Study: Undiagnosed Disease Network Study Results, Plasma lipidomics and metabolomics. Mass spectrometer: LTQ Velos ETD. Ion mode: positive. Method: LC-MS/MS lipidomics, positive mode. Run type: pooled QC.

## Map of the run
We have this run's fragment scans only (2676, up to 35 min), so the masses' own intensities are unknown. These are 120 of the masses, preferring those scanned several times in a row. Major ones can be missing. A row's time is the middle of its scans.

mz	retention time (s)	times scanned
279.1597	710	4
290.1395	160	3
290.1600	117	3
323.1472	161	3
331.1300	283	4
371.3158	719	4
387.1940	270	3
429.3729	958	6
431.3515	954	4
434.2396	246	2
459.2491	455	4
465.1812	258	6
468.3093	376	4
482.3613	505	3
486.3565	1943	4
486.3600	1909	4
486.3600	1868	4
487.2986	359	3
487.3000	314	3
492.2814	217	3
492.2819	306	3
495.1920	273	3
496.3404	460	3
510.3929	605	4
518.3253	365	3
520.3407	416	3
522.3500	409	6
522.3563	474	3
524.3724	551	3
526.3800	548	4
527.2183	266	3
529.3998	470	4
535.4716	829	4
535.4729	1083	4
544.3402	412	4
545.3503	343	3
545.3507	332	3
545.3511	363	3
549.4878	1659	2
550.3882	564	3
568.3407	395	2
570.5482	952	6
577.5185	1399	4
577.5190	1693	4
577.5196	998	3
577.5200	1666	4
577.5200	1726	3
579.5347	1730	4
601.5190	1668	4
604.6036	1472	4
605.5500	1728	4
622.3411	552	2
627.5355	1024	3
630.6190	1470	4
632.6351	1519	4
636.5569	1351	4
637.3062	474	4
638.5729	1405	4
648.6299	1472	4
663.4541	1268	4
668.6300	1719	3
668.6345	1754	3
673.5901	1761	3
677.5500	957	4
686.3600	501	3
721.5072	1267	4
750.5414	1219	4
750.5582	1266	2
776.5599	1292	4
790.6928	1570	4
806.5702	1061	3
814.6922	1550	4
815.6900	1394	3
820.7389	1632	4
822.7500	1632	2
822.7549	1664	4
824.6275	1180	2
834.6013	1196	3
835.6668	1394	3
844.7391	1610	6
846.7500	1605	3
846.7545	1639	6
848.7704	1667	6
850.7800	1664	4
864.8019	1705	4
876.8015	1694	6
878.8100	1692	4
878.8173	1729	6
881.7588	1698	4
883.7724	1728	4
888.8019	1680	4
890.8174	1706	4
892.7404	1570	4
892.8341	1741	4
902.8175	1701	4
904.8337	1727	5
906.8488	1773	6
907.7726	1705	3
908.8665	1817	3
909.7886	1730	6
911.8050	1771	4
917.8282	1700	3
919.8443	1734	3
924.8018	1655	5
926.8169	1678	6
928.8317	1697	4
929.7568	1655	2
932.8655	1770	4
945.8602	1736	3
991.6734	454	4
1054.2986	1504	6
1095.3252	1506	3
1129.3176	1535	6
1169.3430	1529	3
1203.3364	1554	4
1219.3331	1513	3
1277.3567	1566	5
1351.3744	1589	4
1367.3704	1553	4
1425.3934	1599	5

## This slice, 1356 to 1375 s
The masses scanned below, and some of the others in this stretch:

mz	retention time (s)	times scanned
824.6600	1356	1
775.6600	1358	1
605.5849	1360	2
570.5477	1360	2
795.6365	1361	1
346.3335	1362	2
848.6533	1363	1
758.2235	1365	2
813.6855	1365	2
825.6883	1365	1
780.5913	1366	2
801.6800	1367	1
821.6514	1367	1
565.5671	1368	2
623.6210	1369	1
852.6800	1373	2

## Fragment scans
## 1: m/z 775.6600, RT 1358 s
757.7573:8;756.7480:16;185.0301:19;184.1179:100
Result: Ion formula probably C44H90N2O6P+. The selected precursor is its M+2 isotope peak.

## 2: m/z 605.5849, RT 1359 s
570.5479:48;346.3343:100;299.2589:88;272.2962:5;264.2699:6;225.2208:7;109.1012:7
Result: Likely inorganic or metal-containing ion. This scan alone may not settle the call. (p = 0.78)

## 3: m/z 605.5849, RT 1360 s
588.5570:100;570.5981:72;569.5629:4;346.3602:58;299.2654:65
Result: Likely inorganic or metal-containing ion. (p = 0.80)

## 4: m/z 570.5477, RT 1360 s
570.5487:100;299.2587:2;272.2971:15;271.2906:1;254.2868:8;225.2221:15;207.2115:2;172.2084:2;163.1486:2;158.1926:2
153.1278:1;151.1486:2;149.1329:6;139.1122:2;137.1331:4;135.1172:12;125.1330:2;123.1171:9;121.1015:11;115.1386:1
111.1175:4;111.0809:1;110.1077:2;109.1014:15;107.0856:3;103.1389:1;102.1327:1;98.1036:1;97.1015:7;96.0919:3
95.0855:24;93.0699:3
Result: Fragments with one fitting formula: 163.1486 C12H19+, 151.1486 C11H19+, 149.1329 C11H17+, 139.1122 C9H15O+, 137.1331 C10H17+, 135.1172 C10H15+, 125.1330 C9H17+, 123.1171 C9H15+, 121.1015 C9H13+, 111.1175 C8H15+, 109.1014 C8H13+, 107.0856 C8H11+, 97.1015 C7H13+, 95.0855 C7H11+, 93.0699 C7H9+. No formula scored well. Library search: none.

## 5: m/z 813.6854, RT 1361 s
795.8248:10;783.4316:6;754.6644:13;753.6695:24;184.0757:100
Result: Likely the lipid SM 42:2;O2 (C47H93N2O6P, [M+H]+). (p = 0.84).
Peak formulas, by exact mass: m/z 184.0757 C12H10NO+

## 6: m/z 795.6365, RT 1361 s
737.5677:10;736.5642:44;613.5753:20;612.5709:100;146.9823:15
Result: C44H89N2NaO6P+; most likely C44H89N2O6P as [M+Na]+. No structure assigned. (p = 0.78). Class: Sphingolipids.
Peak formulas, by exact mass: m/z 736.5642 C41H80NNaO6P+ (loss of C3H9N) | m/z 146.9823 C2H5NaO4P+

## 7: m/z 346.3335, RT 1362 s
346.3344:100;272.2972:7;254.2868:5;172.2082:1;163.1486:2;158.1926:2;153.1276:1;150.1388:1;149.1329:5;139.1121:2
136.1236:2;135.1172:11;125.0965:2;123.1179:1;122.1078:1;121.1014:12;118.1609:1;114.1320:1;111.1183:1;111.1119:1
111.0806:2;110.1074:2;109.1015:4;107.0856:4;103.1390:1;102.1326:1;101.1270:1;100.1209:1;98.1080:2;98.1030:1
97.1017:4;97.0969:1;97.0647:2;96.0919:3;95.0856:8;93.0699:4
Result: Fragments with one fitting formula: 139.1121 C9H15O+, 135.1172 C10H15+, 125.0965 C8H13O+, 121.1014 C9H13+, 111.0806 C7H11O+, 109.1015 C8H13+, 107.0856 C8H11+, 97.1017 C7H13+, 95.0856 C7H11+, 93.0699 C7H9+. Formula candidates: C20H44NO3+, score 0.21. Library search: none.

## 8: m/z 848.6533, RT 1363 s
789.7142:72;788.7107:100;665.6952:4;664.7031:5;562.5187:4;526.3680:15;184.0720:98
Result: Ion formula probably C50H91NO7P+. Much of the strong signal is not assigned to this ion.

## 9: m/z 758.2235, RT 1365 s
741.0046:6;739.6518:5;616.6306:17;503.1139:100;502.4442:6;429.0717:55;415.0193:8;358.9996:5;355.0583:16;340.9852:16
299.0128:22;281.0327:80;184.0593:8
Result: Likely siloxane background ion. This scan alone may not settle the call. (p = 0.93)

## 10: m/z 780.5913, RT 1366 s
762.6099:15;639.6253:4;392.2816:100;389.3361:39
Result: Composition C45H83NO7P+; not identified further. (p = 0.92). Class: Glycerophospholipids. This scan alone may not settle the call.
Peak formulas, by exact mass: m/z 392.2816 C23H38NO4+

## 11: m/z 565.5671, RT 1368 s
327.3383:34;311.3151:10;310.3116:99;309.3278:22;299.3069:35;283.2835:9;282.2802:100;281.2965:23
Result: [M+H]+ of C36H72N2O2; probably N-[2-(hexadecanoylamino)ethyl]octadecanamide, CCCCCCCCCCCCCCCCCC(=O)NCCNC(=O)CCCCCCCCCCCCCCC or a near isomer. (p = 0.73). Class: Fatty Acyls.
Peak formulas, by exact mass: m/z 327.3383 C20H43N2O+ | m/z 310.3116 C20H40NO+ | m/z 309.3278 C20H41N2+ | m/z 299.3069 C18H39N2O+ | m/z 282.2802 C18H36NO+ | m/z 281.2965 C18H37N2+

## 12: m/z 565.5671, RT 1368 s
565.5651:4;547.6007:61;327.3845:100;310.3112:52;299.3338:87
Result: Composition C36H73N2O2+; not identified further. This scan alone may not settle the call.

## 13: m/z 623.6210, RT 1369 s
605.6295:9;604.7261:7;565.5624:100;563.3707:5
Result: Likely inorganic or metal-containing ion. This scan alone may not settle the call. (p = 0.78)

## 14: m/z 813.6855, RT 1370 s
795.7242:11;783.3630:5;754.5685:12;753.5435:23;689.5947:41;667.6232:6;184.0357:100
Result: Ion formula probably C47H94N2O6P+. This scan alone may not settle the call.

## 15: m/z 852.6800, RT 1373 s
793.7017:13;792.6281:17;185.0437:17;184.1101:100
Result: Likely the lipid PC O-42:4 (C50H94NO7P, [M+H]+). This scan alone may not settle the call. (p = 0.71).
Peak formulas, by exact mass: m/z 792.6281 C47H87NO6P+ (loss of C3H8O) | m/z 184.1101 C6H19NO3P+

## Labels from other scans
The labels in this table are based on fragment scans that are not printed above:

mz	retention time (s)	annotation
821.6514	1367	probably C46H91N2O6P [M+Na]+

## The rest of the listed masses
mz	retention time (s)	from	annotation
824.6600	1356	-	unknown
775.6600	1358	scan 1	perhaps an isotope peak of C44H90N2O6P+
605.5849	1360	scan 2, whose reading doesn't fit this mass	unknown
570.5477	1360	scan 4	unknown
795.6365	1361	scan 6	probably C44H89N2O6P [M+Na]+
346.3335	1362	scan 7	unknown
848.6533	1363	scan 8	tentatively C50H91NO7P+ (the spectrum may be mixed)
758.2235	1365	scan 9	probably a siloxane background ion
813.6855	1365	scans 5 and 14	likely SM 42:2;O2, C47H93N2O6P [M+H]+
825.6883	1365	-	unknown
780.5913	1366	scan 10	probably C45H83NO7P+
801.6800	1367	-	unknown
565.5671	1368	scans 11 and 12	likely N-[2-(hexadecanoylamino)ethyl]octadecanamide or an isomer, C36H72N2O2 [M+H]+, usually a lab contaminant
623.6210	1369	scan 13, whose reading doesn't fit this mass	unknown
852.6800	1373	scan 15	likely PC O-42:4, C50H94NO7P [M+H]+